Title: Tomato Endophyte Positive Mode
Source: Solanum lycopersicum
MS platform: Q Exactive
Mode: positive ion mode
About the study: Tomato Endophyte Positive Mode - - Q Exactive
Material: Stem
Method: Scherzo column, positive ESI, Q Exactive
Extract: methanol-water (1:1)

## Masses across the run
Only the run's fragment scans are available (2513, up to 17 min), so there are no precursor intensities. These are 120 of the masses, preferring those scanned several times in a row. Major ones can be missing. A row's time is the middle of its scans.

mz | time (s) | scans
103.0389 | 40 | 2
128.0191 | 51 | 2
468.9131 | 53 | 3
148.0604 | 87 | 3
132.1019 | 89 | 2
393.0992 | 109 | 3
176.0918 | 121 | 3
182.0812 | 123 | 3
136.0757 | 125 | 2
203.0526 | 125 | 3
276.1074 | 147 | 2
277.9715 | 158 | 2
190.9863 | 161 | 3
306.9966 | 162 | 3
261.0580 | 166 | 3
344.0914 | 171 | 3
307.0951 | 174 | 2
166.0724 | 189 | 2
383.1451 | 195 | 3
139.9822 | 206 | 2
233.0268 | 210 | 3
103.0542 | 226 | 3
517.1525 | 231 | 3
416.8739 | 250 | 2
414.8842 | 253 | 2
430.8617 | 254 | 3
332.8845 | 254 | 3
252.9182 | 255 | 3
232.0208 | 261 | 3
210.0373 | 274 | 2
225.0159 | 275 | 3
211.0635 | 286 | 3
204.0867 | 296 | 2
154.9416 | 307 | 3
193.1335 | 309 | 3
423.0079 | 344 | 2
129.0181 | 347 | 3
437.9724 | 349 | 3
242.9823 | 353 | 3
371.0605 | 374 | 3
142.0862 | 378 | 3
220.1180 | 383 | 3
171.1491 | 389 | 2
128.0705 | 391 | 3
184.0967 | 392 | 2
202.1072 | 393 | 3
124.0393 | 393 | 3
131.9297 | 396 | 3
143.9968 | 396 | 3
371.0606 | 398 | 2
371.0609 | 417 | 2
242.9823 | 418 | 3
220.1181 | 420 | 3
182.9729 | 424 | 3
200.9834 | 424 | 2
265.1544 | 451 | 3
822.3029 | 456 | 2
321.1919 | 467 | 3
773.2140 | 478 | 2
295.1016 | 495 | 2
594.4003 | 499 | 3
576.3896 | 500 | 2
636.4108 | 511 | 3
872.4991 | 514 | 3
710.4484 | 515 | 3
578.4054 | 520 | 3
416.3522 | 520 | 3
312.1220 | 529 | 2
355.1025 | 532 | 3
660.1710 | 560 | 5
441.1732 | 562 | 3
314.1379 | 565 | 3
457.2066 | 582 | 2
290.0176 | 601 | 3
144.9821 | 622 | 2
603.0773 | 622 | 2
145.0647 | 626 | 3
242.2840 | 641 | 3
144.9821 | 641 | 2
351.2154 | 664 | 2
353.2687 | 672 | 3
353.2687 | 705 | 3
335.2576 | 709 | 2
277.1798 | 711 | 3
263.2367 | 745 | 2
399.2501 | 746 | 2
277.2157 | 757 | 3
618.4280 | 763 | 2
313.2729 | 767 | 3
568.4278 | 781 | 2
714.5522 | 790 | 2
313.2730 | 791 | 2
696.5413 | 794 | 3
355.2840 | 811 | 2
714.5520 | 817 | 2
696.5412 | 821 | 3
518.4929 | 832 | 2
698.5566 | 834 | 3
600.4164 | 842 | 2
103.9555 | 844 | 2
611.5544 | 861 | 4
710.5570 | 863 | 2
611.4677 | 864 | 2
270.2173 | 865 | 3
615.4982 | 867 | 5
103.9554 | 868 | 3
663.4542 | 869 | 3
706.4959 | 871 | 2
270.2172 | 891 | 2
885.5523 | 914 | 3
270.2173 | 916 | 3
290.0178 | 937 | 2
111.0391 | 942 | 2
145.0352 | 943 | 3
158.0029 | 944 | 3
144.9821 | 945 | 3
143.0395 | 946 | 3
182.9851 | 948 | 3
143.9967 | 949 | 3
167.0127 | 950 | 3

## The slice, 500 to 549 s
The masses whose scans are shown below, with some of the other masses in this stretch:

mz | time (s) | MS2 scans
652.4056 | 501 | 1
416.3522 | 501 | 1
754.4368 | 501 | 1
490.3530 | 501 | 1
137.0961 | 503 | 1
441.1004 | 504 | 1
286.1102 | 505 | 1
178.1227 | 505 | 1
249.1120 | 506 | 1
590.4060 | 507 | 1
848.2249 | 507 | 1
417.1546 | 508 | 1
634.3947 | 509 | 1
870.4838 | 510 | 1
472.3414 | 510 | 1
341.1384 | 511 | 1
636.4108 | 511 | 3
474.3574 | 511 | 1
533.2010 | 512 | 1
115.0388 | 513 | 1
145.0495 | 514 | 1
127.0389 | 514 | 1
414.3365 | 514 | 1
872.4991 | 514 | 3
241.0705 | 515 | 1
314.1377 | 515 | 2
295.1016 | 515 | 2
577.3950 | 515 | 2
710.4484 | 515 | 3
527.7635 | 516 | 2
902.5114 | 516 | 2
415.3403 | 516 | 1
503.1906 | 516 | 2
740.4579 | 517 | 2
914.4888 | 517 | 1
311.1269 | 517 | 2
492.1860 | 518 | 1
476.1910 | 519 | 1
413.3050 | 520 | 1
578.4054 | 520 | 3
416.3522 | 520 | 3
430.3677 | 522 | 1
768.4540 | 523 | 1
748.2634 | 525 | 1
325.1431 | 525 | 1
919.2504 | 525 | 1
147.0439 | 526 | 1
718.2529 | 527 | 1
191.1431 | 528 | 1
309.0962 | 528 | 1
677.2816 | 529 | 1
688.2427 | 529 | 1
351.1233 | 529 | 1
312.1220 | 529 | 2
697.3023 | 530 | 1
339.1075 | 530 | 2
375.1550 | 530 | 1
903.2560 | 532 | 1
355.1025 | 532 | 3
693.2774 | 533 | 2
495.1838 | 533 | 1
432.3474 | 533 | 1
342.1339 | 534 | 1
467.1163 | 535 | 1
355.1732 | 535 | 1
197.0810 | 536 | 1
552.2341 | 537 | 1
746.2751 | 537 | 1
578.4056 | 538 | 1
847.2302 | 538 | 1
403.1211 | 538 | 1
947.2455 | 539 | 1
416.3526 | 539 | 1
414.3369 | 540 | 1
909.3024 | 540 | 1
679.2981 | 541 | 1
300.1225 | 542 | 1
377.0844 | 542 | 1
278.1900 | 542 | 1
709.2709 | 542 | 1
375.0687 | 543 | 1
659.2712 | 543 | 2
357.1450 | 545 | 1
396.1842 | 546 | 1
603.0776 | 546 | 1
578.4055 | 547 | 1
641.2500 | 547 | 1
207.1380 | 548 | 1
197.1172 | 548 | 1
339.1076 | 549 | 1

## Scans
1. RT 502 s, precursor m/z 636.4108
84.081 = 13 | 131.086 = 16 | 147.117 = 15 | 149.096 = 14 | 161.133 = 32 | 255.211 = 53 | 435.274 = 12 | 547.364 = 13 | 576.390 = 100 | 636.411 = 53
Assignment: Ion formula C35H58NO9+; adduct and structure open. Estimated probability 0.98. Likely class: Steroids and steroid derivatives.
Peak formulas, by exact mass: 636.411 C35H58NO9+ (precursor) | 576.390 C33H54NO7+ | 547.364 C32H51O7+ | 435.274 C25H39O6+ | 255.211 C19H27+ | 161.133 C12H17+ | 149.096 C10H13O+ | 147.117 C11H15+ | 131.086 C10H11+ | 84.081 C5H10N+

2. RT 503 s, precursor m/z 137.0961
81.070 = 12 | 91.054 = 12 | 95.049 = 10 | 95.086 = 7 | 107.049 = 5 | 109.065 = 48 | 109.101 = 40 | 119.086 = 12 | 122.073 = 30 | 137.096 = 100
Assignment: Ion formula C9H13O+; adduct and structure open. Estimated probability 1.00.
Peak formulas, by exact mass: 137.096 C9H13O+ (precursor) | 122.073 C8H10O+• | 119.086 C9H11+ | 109.101 C8H13+ | 109.065 C7H9O+ | 107.049 C7H7O+ | 95.086 C7H11+ | 95.049 C6H7O+ | 91.054 C7H7+ | 81.070 C6H9+

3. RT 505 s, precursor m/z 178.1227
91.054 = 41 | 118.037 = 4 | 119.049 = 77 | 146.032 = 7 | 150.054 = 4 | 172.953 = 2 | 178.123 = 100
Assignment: Ion formula C11H16NO+; adduct and structure open. Estimated probability 1.00.
Peak formulas, by exact mass: 178.123 C11H16NO+ (precursor) | 119.049 C8H7O+ | 91.054 C7H7+
Candidates for C11H16NO [M]+, with the chance of each: 0.12 [(E)-2-(4-hydroxyphenyl)ethenyl]-trimethylazanium, C[N+](C)(C)C=Cc1ccc(O)cc1 | 0.10 trimethyl(phenacyl)azanium, C[N+](C)(C)CC(=O)c1ccccc1 | 0.06 trimethyl-(4-methylbenzoyl)azanium, Cc1ccc(C(=O)[N+](C)(C)C)cc1 | 0.05 (2-formylphenyl)methyl-trimethylazanium, C[N+](C)(C)Cc1ccccc1C=O | 0.67 other

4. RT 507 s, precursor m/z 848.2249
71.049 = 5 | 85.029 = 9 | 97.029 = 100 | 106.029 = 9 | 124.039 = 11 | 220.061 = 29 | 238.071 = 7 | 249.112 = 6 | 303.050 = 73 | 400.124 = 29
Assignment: Ion formula probably C38H42NO21+. Estimated probability 0.83.
Peak formulas, by exact mass: 400.124 C17H22NO10+ | 303.050 C15H11O7+ | 249.112 C14H17O4+ | 238.071 C11H12NO5+ | 220.061 C11H10NO4+ | 124.039 C6H6NO2+ | 106.029 C6H4NO+ | 97.029 C5H5O2+ | 85.029 C4H5O2+ | 71.049 C4H7O+

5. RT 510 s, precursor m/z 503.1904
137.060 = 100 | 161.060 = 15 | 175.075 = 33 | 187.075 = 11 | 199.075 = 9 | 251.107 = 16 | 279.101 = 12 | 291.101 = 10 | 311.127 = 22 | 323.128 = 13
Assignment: Putatively Dehydrodiconiferyl alcohol 4-O-beta-D-glucopyranoside (C26H32O11, [M+H-H2O]+): c1cc(C2Oc3c(OC)cc(C=CCO)cc3C2CO)cc(OC)c1OC1OC(CO)C(O)C(O)C1O Regioisomers cannot be ruled out by MS2. Compound class: Phenylpropanoids and polyketides / 2-arylbenzofuran flavonoids.
Peak formulas, by exact mass: 323.128 C20H19O4+ | 311.127 C19H19O4+ | 291.101 C19H15O3+ | 279.101 C18H15O3+ | 251.107 C17H15O2+ | 199.075 C13H11O2+ | 187.075 C12H11O2+ | 175.075 C11H11O2+ | 161.060 C10H9O2+ | 137.060 C8H9O2+

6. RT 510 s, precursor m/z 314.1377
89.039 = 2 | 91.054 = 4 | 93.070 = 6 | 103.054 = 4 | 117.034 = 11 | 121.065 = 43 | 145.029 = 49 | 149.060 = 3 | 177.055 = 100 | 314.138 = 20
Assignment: C18H19NO4, seen as [M+H]+. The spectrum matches feruloyltyramine, COc1cc(C=CC(=O)NCCc2ccc(O)cc2)ccc1O (MSI level 2). Belongs to Benzenoids / Phenols.
Peak formulas, by exact mass: 314.138 C18H20NO4+ (precursor) | 177.055 C10H9O3+ feruloyl acylium | 149.060 C9H9O2+ (*C=Cc1ccc(O)c(OC)c1) | 145.029 C9H5O2+ | 121.065 C8H9O+ (*CCc1ccc(O)cc1) | 117.034 C8H5O+ | 103.054 C8H7+ | 93.070 C7H9+ | 91.054 C7H7+ benzyl/tropylium

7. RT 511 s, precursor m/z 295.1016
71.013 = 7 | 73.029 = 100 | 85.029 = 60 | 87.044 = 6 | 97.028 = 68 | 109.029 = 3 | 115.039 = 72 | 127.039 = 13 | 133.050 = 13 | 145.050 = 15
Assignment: Ion formula C11H19O9+; adduct and structure open. Estimated probability 1.00.
Peak formulas, by exact mass: 145.050 C6H9O4+ | 133.050 C5H9O4+ | 127.039 C6H7O3+ | 115.039 C5H7O3+ | 97.028 C5H5O2+ | 87.044 C4H7O2+ | 85.029 C4H5O2+ | 73.029 C3H5O2+ | 71.013 C3H3O2+

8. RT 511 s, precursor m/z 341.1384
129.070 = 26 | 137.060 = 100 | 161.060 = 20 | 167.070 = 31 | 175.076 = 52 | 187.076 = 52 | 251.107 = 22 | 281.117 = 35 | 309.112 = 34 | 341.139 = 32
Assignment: Ion formula C20H21O5+; adduct and structure open. Estimated probability 1.00.
Peak formulas, by exact mass: 341.139 C20H21O5+ (precursor) | 309.112 C19H17O4+ | 281.117 C18H17O3+ | 251.107 C17H15O2+ | 187.076 C12H11O2+ | 175.076 C11H11O2+ | 167.070 C9H11O3+ | 161.060 C10H9O2+ | 137.060 C8H9O2+ | 129.070 C10H9+

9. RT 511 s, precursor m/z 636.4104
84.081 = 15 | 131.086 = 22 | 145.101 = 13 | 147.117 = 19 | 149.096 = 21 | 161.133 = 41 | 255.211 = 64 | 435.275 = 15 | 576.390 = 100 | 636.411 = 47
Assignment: Ion formula C35H58NO9+; adduct and structure open. Estimated probability 0.98. Likely class: Steroids and steroid derivatives.
Peak formulas, by exact mass: 636.411 C35H58NO9+ (precursor) | 576.390 C33H54NO7+ | 435.275 C25H39O6+ | 255.211 C19H27+ | 161.133 C12H17+ | 149.096 C10H13O+ | 147.117 C11H15+ | 145.101 C11H13+ | 131.086 C10H11+ | 84.081 C5H10N+

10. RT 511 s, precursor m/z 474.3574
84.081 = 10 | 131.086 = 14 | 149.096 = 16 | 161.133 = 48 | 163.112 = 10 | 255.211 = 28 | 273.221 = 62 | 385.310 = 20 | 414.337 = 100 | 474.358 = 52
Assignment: Ion formula C29H48NO4+; adduct and structure open. Estimated probability 1.00. Likely class: Steroids and steroid derivatives.
Peak formulas, by exact mass: 474.358 C29H48NO4+ (precursor) | 414.337 C27H44NO2+ | 385.310 C26H41O2+ | 273.221 C19H29O+ | 255.211 C19H27+ | 163.112 C11H15O+ | 161.133 C12H17+ | 149.096 C10H13O+ | 131.086 C10H11+ | 84.081 C5H10N+

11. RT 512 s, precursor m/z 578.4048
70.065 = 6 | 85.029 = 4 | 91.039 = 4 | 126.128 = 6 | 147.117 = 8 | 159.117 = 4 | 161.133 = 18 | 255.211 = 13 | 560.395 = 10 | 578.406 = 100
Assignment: Ion formula C33H56NO7+; adduct and structure open. Estimated probability 1.00. Likely class: Steroids and steroid derivatives.
Peak formulas, by exact mass: 578.406 C33H56NO7+ (precursor) | 560.395 C33H54NO6+ | 255.211 C19H27+ | 161.133 C12H17+ | 159.117 C12H15+ | 147.117 C11H15+ | 126.128 C8H16N+ | 91.039 C3H7O3+ | 85.029 C4H5O2+ | 70.065 C4H8N+

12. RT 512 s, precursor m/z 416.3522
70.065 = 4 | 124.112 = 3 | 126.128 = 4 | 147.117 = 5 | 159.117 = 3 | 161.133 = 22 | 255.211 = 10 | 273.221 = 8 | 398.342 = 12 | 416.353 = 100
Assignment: Level 2: Tomatidine | C27H45NO2 | [M+H]+ | CC1CCC2(NC1)OC1CC3C4CCC5CC(O)CCC5(C)C4CCC3(C)C1C2C. (Lipids and lipid-like molecules / Steroids and steroid derivatives).
Peak formulas, by exact mass: 416.353 C27H46NO2+ (precursor) | 398.342 C27H44NO+ | 273.221 C19H29O+ | 255.211 C19H27+ | 161.133 C12H17+ | 159.117 C12H15+ | 147.117 C11H15+ | 126.128 C8H16N+ | 124.112 C8H14N+ | 70.065 C4H8N+

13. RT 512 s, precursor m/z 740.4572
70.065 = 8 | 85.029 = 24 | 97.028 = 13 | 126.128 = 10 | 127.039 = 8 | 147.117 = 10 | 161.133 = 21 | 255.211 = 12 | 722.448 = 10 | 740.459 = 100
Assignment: C39H66NO12+; most likely C39H65NO12 as [M+H]+. No structure assigned. Estimated probability 0.99. Likely class: Steroids and steroid derivatives.
Peak formulas, by exact mass: 740.459 C39H66NO12+ (precursor) | 722.448 C39H64NO11+ | 255.211 C19H27+ | 161.133 C12H17+ | 147.117 C11H15+ | 127.039 C6H7O3+ | 126.128 C8H16N+ | 97.028 C5H5O2+ | 85.029 C4H5O2+ | 70.065 C4H8N+

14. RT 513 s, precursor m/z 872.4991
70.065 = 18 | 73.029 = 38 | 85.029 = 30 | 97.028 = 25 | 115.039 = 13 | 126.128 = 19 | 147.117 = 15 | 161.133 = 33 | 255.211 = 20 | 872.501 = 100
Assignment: C44H74NO16+; most likely C44H73NO16 as [M+H]+. No structure assigned. Estimated probability 0.99. Likely class: Steroids and steroid derivatives.
Peak formulas, by exact mass: 872.501 C44H74NO16+ (precursor) | 255.211 C19H27+ | 161.133 C12H17+ | 147.117 C11H15+ | 126.128 C8H16N+ | 115.039 C5H7O3+ | 97.028 C5H5O2+ | 85.029 C4H5O2+ | 73.029 C3H5O2+ | 70.065 C4H8N+
Candidates for C44H73NO16 [M+H]+, with the chance of each: 0.09 CC1CCC2(NC1)OC1CC3C4CCC5CC(OC6OC(CO)C(OC7OC(CO)C(O)C(OC8OCC(O)C(O)C8O)C7O)C(O)C6O)CCC5(C)C4CCC3(C)C1C2C | 0.05 CC1CCC2(NC1)OC1CC3C4CCC5CC(OC6OC(CO)C(OC7OC(CO)C(O)C(O)C7OC7OCC(O)C(O)C7O)C(O)C6O)CCC5(C)C4CCC3(C)C1C2C | 0.03 CC1CCC2(NC1)OC1CC3C4CCC5CC(OC6OC(CO)C(O)C(OC7OCC(O)C(O)C7O)C6OC6OC(CO)C(O)C(O)C6O)CCC5(C)C4CCC3(C)C1C2C (in silico) | 0.83 other

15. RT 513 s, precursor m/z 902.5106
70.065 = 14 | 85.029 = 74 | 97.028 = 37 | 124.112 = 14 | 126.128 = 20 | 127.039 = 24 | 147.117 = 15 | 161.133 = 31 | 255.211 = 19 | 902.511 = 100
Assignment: C45H76NO17+; most likely C45H75NO17 as [M+H]+. No structure assigned. Estimated probability 0.99. Likely class: Steroids and steroid derivatives.
Peak formulas, by exact mass: 902.511 C45H76NO17+ (precursor) | 255.211 C19H27+ | 161.133 C12H17+ | 147.117 C11H15+ | 127.039 C6H7O3+ | 126.128 C8H16N+ | 124.112 C8H14N+ | 97.028 C5H5O2+ | 85.029 C4H5O2+ | 70.065 C4H8N+
Candidates for C45H75NO17 [M+H]+, with the chance of each: 0.27 CC1CCC2(NC1)OC1CC3C4CCC5CC(OC6OC(CO)C(OC7OC(CO)C(O)C(O)C7OC7OC(CO)C(O)C(O)C7O)C(O)C6O)CCC5(C)C4CCC3(C)C1C2C | 0.05 CC1CCC2(NC1)OC1CC3C4CCC5CC(OC6OC(CO)C(O)C(OC7OC(CO)C(O)C(O)C7O)C6OC6OC(CO)C(O)C(O)C6O)CCC5(C)C4CCC3(C)C1C2C (in silico) | 0.68 other

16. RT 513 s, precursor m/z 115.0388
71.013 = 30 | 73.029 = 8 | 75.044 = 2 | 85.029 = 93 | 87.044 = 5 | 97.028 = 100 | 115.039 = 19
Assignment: Ion formula C5H7O3+; adduct and structure open. Estimated probability 0.99.
Peak formulas, by exact mass: 115.039 C5H7O3+ (precursor) | 97.028 C5H5O2+ | 87.044 C4H7O2+ | 85.029 C4H5O2+ | 73.029 C3H5O2+ | 71.013 C3H3O2+

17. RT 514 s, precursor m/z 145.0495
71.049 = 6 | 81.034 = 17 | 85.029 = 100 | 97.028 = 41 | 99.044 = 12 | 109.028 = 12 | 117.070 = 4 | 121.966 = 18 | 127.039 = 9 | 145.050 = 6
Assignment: Ion formula C6H9O4+; adduct and structure open. Possibly formed in the source. Estimated probability 1.00.
Peak formulas, by exact mass: 145.050 C6H9O4+ (precursor) | 127.039 C6H7O3+ | 109.028 C6H5O2+ | 99.044 C5H7O2+ | 97.028 C5H5O2+ | 85.029 C4H5O2+ | 81.034 C5H5O+ | 71.049 C4H7O+

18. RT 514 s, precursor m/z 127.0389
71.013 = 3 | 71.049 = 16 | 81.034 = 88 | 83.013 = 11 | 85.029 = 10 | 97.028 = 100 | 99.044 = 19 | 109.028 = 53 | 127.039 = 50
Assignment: Ion formula C6H7O3+; adduct and structure open. Possibly formed in the source. Estimated probability 1.00.
Peak formulas, by exact mass: 127.039 C6H7O3+ (precursor) | 109.028 C6H5O2+ | 99.044 C5H7O2+ | 97.028 C5H5O2+ | 85.029 C4H5O2+ | 83.013 C4H3O2+ | 81.034 C5H5O+ | 71.049 C4H7O+

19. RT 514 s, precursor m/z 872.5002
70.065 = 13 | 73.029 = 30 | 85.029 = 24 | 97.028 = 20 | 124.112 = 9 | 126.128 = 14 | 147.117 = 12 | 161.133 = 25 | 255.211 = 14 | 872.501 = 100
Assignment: C44H74NO16+; most likely C44H73NO16 as [M+H]+. No structure assigned. Estimated probability 0.99. Likely class: Steroids and steroid derivatives.
Peak formulas, by exact mass: 872.501 C44H74NO16+ (precursor) | 255.211 C19H27+ | 161.133 C12H17+ | 147.117 C11H15+ | 126.128 C8H16N+ | 124.112 C8H14N+ | 97.028 C5H5O2+ | 85.029 C4H5O2+ | 73.029 C3H5O2+ | 70.065 C4H8N+
Candidates for C44H73NO16 [M+H]+, with the chance of each: 0.09 CC1CCC2(NC1)OC1CC3C4CCC5CC(OC6OC(CO)C(OC7OC(CO)C(O)C(OC8OCC(O)C(O)C8O)C7O)C(O)C6O)CCC5(C)C4CCC3(C)C1C2C | 0.05 CC1CCC2(NC1)OC1CC3C4CCC5CC(OC6OC(CO)C(OC7OC(CO)C(O)C(O)C7OC7OCC(O)C(O)C7O)C(O)C6O)CCC5(C)C4CCC3(C)C1C2C | 0.03 CC1CCC2(NC1)OC1CC3C4CCC5CC(OC6OC(CO)C(O)C(OC7OCC(O)C(O)C7O)C6OC6OC(CO)C(O)C(O)C6O)CCC5(C)C4CCC3(C)C1C2C (in silico) | 0.83 other

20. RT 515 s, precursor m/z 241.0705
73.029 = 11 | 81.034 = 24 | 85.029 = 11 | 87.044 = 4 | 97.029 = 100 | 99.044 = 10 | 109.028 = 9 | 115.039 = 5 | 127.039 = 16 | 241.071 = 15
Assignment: Ion formula C11H13O6+; adduct and structure open. Estimated probability 0.99.
Peak formulas, by exact mass: 241.071 C11H13O6+ (precursor) | 127.039 C6H7O3+ | 115.039 C5H7O3+ | 109.028 C6H5O2+ | 99.044 C5H7O2+ | 97.029 C5H5O2+ | 87.044 C4H7O2+ | 85.029 C4H5O2+ | 81.034 C5H5O+ | 73.029 C3H5O2+

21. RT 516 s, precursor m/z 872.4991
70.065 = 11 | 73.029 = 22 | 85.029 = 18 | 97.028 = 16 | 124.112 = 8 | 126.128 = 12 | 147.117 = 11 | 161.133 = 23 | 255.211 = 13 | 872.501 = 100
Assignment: C44H74NO16+; most likely C44H73NO16 as [M+H]+. No structure assigned. Estimated probability 0.99. Likely class: Steroids and steroid derivatives.
Peak formulas, by exact mass: 872.501 C44H74NO16+ (precursor) | 255.211 C19H27+ | 161.133 C12H17+ | 147.117 C11H15+ | 126.128 C8H16N+ | 124.112 C8H14N+ | 97.028 C5H5O2+ | 85.029 C4H5O2+ | 73.029 C3H5O2+ | 70.065 C4H8N+
Candidates for C44H73NO16 [M+H]+, with the chance of each: 0.09 CC1CCC2(NC1)OC1CC3C4CCC5CC(OC6OC(CO)C(OC7OC(CO)C(O)C(OC8OCC(O)C(O)C8O)C7O)C(O)C6O)CCC5(C)C4CCC3(C)C1C2C | 0.05 CC1CCC2(NC1)OC1CC3C4CCC5CC(OC6OC(CO)C(OC7OC(CO)C(O)C(O)C7OC7OCC(O)C(O)C7O)C(O)C6O)CCC5(C)C4CCC3(C)C1C2C | 0.03 CC1CCC2(NC1)OC1CC3C4CCC5CC(OC6OC(CO)C(O)C(OC7OCC(O)C(O)C7O)C6OC6OC(CO)C(O)C(O)C6O)CCC5(C)C4CCC3(C)C1C2C (in silico) | 0.83 other

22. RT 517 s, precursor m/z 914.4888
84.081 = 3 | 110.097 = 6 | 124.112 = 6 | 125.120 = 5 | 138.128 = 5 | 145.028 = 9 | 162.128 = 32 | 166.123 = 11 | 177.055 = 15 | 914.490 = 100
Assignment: Small ions: 166.123 C10H16NO+, 162.128 C11H16N+, 138.128 C9H16N+, 124.112 C8H14N+, 110.097 C7H12N+, 84.081 C5H10N+. No confident formula. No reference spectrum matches.

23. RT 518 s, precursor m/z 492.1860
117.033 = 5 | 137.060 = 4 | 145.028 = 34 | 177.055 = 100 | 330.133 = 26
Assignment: Ion formula C24H30NO10+; adduct and structure open. Estimated probability 1.00.
Peak formulas, by exact mass: 330.133 C18H20NO5+ | 177.055 C10H9O3+ | 145.028 C9H5O2+ | 137.060 C8H9O2+ | 117.033 C8H5O+

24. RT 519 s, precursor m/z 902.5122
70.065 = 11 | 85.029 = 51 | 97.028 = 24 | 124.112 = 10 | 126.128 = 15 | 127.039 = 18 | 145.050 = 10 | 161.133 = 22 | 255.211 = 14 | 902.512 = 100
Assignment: C45H76NO17+; most likely C45H75NO17 as [M+H]+. No structure assigned. Estimated probability 0.99. Likely class: Steroids and steroid derivatives.
Peak formulas, by exact mass: 902.512 C45H76NO17+ (precursor) | 255.211 C19H27+ | 161.133 C12H17+ | 145.050 C6H9O4+ | 127.039 C6H7O3+ | 126.128 C8H16N+ | 124.112 C8H14N+ | 97.028 C5H5O2+ | 85.029 C4H5O2+ | 70.065 C4H8N+
Candidates for C45H75NO17 [M+H]+, with the chance of each: 0.27 CC1CCC2(NC1)OC1CC3C4CCC5CC(OC6OC(CO)C(OC7OC(CO)C(O)C(O)C7OC7OC(CO)C(O)C(O)C7O)C(O)C6O)CCC5(C)C4CCC3(C)C1C2C | 0.05 CC1CCC2(NC1)OC1CC3C4CCC5CC(OC6OC(CO)C(O)C(OC7OC(CO)C(O)C(O)C7O)C6OC6OC(CO)C(O)C(O)C6O)CCC5(C)C4CCC3(C)C1C2C (in silico) | 0.68 other

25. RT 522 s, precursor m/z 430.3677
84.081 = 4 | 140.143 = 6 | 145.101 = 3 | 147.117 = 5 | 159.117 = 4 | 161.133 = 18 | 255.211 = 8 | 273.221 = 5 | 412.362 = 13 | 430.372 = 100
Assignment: Small ions: 161.133 C12H17+, 159.117 C12H15+, 147.117 C11H15+, 145.101 C11H13+, 140.143 C9H18N+, 84.081 C5H10N+. No confident formula. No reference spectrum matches.

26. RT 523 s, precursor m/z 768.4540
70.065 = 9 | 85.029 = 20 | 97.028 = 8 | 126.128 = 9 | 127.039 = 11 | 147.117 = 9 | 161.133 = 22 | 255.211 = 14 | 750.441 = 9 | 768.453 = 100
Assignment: Ion formula probably C40H66NO13+. Estimated probability 0.53.
Peak formulas, by exact mass: 768.453 C40H66NO13+ (precursor) | 750.441 C40H64NO12+ | 255.211 C19H27+ | 161.133 C12H17+ | 147.117 C11H15+ | 127.039 C6H7O3+ | 126.128 C8H16N+ | 97.028 C5H5O2+ | 85.029 C4H5O2+ | 70.065 C4H8N+

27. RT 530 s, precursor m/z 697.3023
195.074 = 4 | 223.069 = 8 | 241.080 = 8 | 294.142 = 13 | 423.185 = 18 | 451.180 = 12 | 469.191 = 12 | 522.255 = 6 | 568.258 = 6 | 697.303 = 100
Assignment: C28H46N6NaO13+; most likely C28H46N6O13 as [M+Na]+. No structure assigned. Estimated probability 0.92.
Peak formulas, by exact mass: 697.303 C28H46N6NaO13+ (precursor) | 568.258 C23H39N5NaO10+ | 294.142 C12H21N3NaO4+ | 241.080 C8H14N2NaO5+ | 195.074 C7H12N2NaO3+

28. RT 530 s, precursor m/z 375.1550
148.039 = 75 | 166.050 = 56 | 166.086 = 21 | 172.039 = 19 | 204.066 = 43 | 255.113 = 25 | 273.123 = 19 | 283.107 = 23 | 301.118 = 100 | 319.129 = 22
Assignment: C19H23N2O6+; most likely C19H22N2O6 as [M+H]+. No structure assigned. Estimated probability 0.85.
Peak formulas, by exact mass: 319.129 C16H19N2O5+ | 301.118 C16H17N2O4+ | 283.107 C16H15N2O3+ | 273.123 C15H17N2O3+ | 255.113 C15H15N2O2+ | 204.066 C11H10NO3+ | 172.039 C10H6NO2+ | 166.086 C9H12NO2+ | 166.050 C8H8NO3+ | 148.039 C8H6NO2+

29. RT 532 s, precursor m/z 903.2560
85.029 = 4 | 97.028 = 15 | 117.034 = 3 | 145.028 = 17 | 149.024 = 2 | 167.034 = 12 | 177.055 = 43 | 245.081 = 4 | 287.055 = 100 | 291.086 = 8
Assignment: Ion formula C42H47O22+; adduct and structure open. Estimated probability 0.97. Likely class: Flavonoids.
Peak formulas, by exact mass: 291.086 C15H15O6+ | 287.055 C15H11O6+ | 245.081 C14H13O4+ | 177.055 C10H9O3+ | 167.034 C8H7O4+ | 145.028 C9H5O2+ | 97.028 C5H5O2+ | 85.029 C4H5O2+

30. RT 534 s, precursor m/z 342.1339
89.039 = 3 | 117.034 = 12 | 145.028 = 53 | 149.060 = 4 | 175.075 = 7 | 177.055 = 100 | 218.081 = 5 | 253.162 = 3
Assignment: Ion formula C19H20NO5+; adduct and structure open. Estimated probability 1.00.
Peak formulas, by exact mass: 218.081 C12H12NO3+ | 177.055 C10H9O3+ | 175.075 C11H11O2+ | 149.060 C9H9O2+ | 145.028 C9H5O2+ | 117.034 C8H5O+

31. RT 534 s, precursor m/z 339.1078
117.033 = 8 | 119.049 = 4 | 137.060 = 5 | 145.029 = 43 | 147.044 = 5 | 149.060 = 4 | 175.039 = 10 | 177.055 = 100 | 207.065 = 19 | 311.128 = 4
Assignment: Ion formula C16H19O8+; adduct and structure open. Estimated probability 1.00. Likely class: Cinnamic acids and derivatives.
Peak formulas, by exact mass: 207.065 C11H11O4+ | 177.055 C10H9O3+ | 175.039 C10H7O3+ | 147.044 C9H7O2+ | 145.029 C9H5O2+ | 137.060 C8H9O2+ | 117.033 C8H5O+

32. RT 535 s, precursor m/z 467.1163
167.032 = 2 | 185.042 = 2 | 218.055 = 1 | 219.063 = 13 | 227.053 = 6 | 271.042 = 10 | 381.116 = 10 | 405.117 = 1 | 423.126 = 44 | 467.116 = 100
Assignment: C19H24NaO12+; most likely C19H24O12 as [M+Na]+. No structure assigned. Estimated probability 0.96. Likely class: Organooxygen compounds.
Peak formulas, by exact mass: 467.116 C19H24NaO12+ (precursor) | 423.126 C18H24NaO10+ | 381.116 C16H22NaO9+ | 271.042 C9H12NaO8+ | 227.053 C8H12NaO6+ | 219.063 C10H12NaO4+ | 185.042 C6H10NaO5+

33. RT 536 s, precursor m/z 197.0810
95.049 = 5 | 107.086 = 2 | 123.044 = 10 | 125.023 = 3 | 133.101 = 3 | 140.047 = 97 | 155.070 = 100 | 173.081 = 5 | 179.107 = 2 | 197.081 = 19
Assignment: Putatively 3',5'-Dimethoxy-4'-hydroxyacetophenone (C10H12O4, [M+H]+): COc1cc(C(C)=O)cc(OC)c1O Could also be COc1cc(O)c(C(C)=O)cc1OC. Class: Organic oxygen compounds / Organooxygen compounds.
Peak formulas, by exact mass: 197.081 C10H13O4+ (precursor) | 155.070 C8H11O3+ | 140.047 C7H8O3+• | 125.023 C6H5O3+ | 123.044 C7H7O2+ | 95.049 C6H7O+

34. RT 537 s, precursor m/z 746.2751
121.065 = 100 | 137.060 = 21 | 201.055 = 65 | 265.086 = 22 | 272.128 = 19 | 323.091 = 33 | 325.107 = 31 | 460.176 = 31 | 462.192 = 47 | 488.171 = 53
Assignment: C39H44N3O10S+; most likely C39H43N3O10S as [M+H]+. No structure assigned. Estimated probability 0.94.
Peak formulas, by exact mass: 137.060 C8H9O2+ | 121.065 C8H9O+
Candidates for C39H43N3O10S [M+H]+, with the chance of each: 0.07 COc1cc(C(SCC(N)C(=O)O)C2C(=O)N(CCc3ccc(O)cc3)C(c3ccc(O)c(OC)c3)C2C(=O)NCCc2ccc(O)cc2)ccc1O (in silico) | 0.05 COc1cc(C=C(C(=O)NCCc2ccc(O)cc2)C(C(=O)NCCc2ccc(O)cc2)C(SCC(N)C(=O)O)c2ccc(O)c(OC)c2)ccc1O (in silico) | 0.88 other

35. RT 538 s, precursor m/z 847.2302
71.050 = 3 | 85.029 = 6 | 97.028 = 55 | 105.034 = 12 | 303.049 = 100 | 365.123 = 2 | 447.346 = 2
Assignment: Tentatively CC1OC(OCC2OC(Oc3c(-c4ccc(O)c(O)c4)oc4cc(O)cc(O)c4c3=O)C(OC3OCC(O)(COC(=O)c4ccccc4)C3O)C(O)C2O)C(O)C(O)C1O or a related isomer (C39H42O21, [M+H]+). Estimated probability 0.51. Likely class: Flavonoids.
Peak formulas, by exact mass: 303.049 C15H11O7+ | 105.034 C7H5O+ | 97.028 C5H5O2+ | 85.029 C4H5O2+
Candidates for C39H42O21 [M+H]+, with the chance of each: 0.42 CC1OC(OCC2OC(Oc3c(-c4ccc(O)c(O)c4)oc4cc(O)cc(O)c4c3=O)C(OC3OCC(O)(COC(=O)c4ccccc4)C3O)C(O)C2O)C(O)C(O)C1O | 0.58 other

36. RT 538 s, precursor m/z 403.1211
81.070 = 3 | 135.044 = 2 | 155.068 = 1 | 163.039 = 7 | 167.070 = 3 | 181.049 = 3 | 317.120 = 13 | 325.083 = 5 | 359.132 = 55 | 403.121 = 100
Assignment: C15H24NaO11+; most likely C15H24O11 as [M+Na]+. No structure assigned. Estimated probability 0.96.
Peak formulas, by exact mass: 403.121 C15H24NaO11+ (precursor) | 359.132 C14H24NaO9+ | 317.120 C12H22NaO8+ | 181.049 C9H9O4+ | 167.070 C9H11O3+ | 163.039 C9H7O3+ | 135.044 C8H7O2+ | 81.070 C6H9+

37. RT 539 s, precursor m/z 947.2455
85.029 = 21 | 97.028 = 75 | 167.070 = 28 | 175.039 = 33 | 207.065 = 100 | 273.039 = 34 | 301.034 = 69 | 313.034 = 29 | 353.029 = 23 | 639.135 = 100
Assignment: Ion formula probably C43H47O24+. Estimated probability 0.53.
Peak formulas, by exact mass: 639.135 C31H27O15+ | 313.034 C16H9O7+ | 301.034 C15H9O7+ | 273.039 C14H9O6+ | 207.065 C11H11O4+ | 175.039 C10H7O3+ | 167.070 C9H11O3+ | 97.028 C5H5O2+ | 85.029 C4H5O2+

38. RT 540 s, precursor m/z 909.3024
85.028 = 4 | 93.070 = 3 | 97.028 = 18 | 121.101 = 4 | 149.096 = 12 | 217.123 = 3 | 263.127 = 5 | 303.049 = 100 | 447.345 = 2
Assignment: Small ions: 149.096 C10H13O+, 97.028 C5H5O2+. No confident formula. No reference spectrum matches.

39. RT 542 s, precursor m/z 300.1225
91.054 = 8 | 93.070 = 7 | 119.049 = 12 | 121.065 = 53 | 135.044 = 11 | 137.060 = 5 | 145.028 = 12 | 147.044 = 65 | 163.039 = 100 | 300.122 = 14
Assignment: Level 3: C17H17NO4 | [M+H]+ | n-trans-caffeoyltyramine or isomer | O=C(C=Cc1ccc(O)c(O)c1)NCCc1ccc(O)cc1. Belongs to Cinnamic acids and derivatives.
Peak formulas, by exact mass: 300.122 C17H18NO4+ (precursor) | 163.039 C9H7O3+ | 145.028 C9H5O2+ | 135.044 C8H7O2+ | 121.065 C8H9O+ | 93.070 C7H9+ | 91.054 C7H7+

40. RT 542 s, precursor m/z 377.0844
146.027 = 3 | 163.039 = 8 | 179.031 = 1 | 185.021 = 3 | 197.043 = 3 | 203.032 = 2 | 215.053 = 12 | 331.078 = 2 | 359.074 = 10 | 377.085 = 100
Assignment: Level 2: Chlorogenic Acid | C16H18O9 | [M+Na]+ | O=C(C=Cc1ccc(O)c(O)c1)OC1CC(O)(C(=O)O)CC(O)C1O. Class: Organooxygen compounds.
Peak formulas, by exact mass: 377.085 C16H18NaO9+ (precursor) | 359.074 C16H16NaO8+ | 215.053 C7H12NaO6+ | 197.043 C7H10NaO5+ | 185.021 C9H6NaO3+ | 163.039 C9H7O3+ caffeoyl acylium

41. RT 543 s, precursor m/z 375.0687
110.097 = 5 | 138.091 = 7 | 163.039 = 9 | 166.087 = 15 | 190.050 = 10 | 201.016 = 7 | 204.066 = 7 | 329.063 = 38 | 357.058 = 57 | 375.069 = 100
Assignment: C16H16NaO9+; most likely C16H16O9 as [M+Na]+. No structure assigned. Estimated probability 0.97.
Peak formulas, by exact mass: 375.069 C16H16NaO9+ (precursor) | 357.058 C16H14NaO8+ | 329.063 C15H14NaO7+ | 201.016 C9H6NaO4+ | 163.039 C9H7O3+
Candidates for C16H16O9 [M+Na]+, with the chance of each: 0.13 Chlorogenoquinone (Not validated), O=C(C=CC1=CC(=O)C(=O)C=C1)OC1CC(O)(C(=O)O)CC(O)C1O | 0.87 other

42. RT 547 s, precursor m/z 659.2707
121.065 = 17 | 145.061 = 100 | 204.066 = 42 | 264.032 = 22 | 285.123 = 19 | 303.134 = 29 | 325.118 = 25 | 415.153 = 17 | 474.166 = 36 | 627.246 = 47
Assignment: C35H39N4O9+; most likely C35H38N4O9 as [M+H]+. No structure assigned. Estimated probability 0.98. Likely class: Tetrapyrroles and derivatives.
Peak formulas, by exact mass: 627.246 C34H35N4O8+ | 474.166 C26H24N3O6+ | 415.153 C26H23O5+ | 325.118 C18H17N2O4+ | 303.134 C16H19N2O4+ | 285.123 C16H17N2O3+ | 204.066 C11H10NO3+ | 145.061 C5H9N2O3+ | 121.065 C8H9O+
Candidates for C35H38N4O9 [M+H]+, with the chance of each: 0.20 COC(=O)C1C(=O)c2c([nH]c(Cc3[nH]c(C=O)c(C)c3CCO)c2C)C1c1[nH]c(C=C2NC(=O)C(C3CO3)=C2C)c(C)c1CCC(=O)O (in silico) | 0.80 other

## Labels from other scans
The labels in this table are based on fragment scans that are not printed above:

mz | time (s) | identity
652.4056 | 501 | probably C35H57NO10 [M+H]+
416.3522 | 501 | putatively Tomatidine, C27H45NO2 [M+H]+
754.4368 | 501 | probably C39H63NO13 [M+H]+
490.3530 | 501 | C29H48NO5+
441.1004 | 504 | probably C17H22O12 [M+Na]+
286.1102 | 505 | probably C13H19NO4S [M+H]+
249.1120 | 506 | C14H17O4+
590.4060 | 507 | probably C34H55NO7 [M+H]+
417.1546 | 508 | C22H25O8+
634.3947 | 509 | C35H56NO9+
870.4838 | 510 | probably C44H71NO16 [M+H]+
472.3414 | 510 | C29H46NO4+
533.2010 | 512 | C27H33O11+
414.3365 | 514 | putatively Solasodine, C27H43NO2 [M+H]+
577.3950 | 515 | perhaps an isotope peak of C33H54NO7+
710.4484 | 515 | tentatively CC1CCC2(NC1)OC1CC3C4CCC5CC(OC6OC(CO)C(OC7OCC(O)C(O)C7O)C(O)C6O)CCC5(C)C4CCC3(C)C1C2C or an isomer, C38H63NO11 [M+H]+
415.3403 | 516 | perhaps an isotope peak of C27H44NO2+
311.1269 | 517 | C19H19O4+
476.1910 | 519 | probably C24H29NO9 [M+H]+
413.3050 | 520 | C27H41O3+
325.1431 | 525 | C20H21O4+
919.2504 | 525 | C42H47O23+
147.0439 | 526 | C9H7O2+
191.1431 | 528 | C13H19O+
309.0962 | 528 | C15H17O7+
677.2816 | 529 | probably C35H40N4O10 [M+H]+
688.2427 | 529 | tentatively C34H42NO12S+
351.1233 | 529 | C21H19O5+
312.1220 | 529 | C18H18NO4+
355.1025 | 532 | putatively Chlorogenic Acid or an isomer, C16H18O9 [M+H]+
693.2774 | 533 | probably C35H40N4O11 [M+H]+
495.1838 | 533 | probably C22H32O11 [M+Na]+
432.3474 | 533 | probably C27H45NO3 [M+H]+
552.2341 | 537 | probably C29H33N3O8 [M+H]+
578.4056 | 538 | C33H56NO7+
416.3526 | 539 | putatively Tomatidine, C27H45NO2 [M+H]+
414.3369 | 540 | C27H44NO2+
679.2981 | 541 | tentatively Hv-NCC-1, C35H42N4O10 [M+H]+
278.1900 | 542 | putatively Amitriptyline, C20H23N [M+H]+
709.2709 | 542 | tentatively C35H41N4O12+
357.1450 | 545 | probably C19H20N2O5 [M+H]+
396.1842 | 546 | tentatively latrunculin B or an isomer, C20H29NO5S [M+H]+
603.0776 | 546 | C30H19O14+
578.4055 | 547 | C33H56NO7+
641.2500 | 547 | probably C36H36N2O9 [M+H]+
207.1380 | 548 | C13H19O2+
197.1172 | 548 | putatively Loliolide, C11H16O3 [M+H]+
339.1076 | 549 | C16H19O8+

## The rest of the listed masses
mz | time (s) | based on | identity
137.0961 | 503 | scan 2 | C9H13O+
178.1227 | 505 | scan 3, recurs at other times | C11H16NO+ (perhaps background, or a peak's tail)
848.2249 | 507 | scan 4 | tentatively C38H42NO21+
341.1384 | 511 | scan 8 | C20H21O5+
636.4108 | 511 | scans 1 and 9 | C35H58NO9+
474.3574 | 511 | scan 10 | C29H48NO4+
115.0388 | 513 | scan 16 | C5H7O3+
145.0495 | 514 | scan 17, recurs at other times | C6H9O4+ (perhaps background, or a peak's tail)
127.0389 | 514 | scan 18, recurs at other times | C6H7O3+ (perhaps background, or a peak's tail)
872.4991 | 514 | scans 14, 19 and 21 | probably C44H73NO16 [M+H]+
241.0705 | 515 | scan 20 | C11H13O6+
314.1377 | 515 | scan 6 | putatively feruloyltyramine, C18H19NO4 [M+H]+
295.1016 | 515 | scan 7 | C11H19O9+
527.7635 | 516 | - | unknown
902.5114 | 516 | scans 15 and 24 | probably C45H75NO17 [M+H]+
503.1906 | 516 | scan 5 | putatively Dehydrodiconiferyl alcohol 4-O-beta-D-glucopyranoside or an isomer, C26H32O11 [M+H-H2O]+
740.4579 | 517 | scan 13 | probably C39H65NO12 [M+H]+
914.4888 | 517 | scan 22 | unknown
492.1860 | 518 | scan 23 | C24H30NO10+
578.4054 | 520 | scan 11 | C33H56NO7+
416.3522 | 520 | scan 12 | putatively Tomatidine, C27H45NO2 [M+H]+
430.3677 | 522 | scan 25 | unknown
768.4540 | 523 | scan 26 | tentatively C40H66NO13+
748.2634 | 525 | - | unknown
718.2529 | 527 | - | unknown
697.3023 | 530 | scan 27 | probably C28H46N6O13 [M+Na]+
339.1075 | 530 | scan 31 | C16H19O8+
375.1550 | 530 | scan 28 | probably C19H22N2O6 [M+H]+
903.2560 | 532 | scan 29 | C42H47O22+
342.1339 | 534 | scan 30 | C19H20NO5+
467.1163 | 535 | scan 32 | probably C19H24O12 [M+Na]+
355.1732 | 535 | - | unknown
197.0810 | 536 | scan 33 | putatively 3',5'-Dimethoxy-4'-hydroxyacetophenone or an isomer, C10H12O4 [M+H]+
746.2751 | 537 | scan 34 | probably C39H43N3O10S [M+H]+
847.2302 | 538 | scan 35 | tentatively CC1OC(OCC2OC(Oc3c(-c4ccc(O)c(O)c4)oc4cc(O)cc(O)c4c3=O)C(OC3OCC(O)(COC(=O)c4ccccc4)C3O)C(O)C2O)C(O)C(O)C1O or an isomer, C39H42O21 [M+H]+
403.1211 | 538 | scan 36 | probably C15H24O11 [M+Na]+
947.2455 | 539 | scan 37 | tentatively C43H47O24+
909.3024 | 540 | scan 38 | unknown
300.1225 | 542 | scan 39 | tentatively n-trans-caffeoyltyramine or an isomer, C17H17NO4 [M+H]+
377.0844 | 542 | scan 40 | putatively Chlorogenic Acid, C16H18O9 [M+Na]+
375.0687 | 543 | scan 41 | probably C16H16O9 [M+Na]+
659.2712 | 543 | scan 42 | probably C35H38N4O9 [M+H]+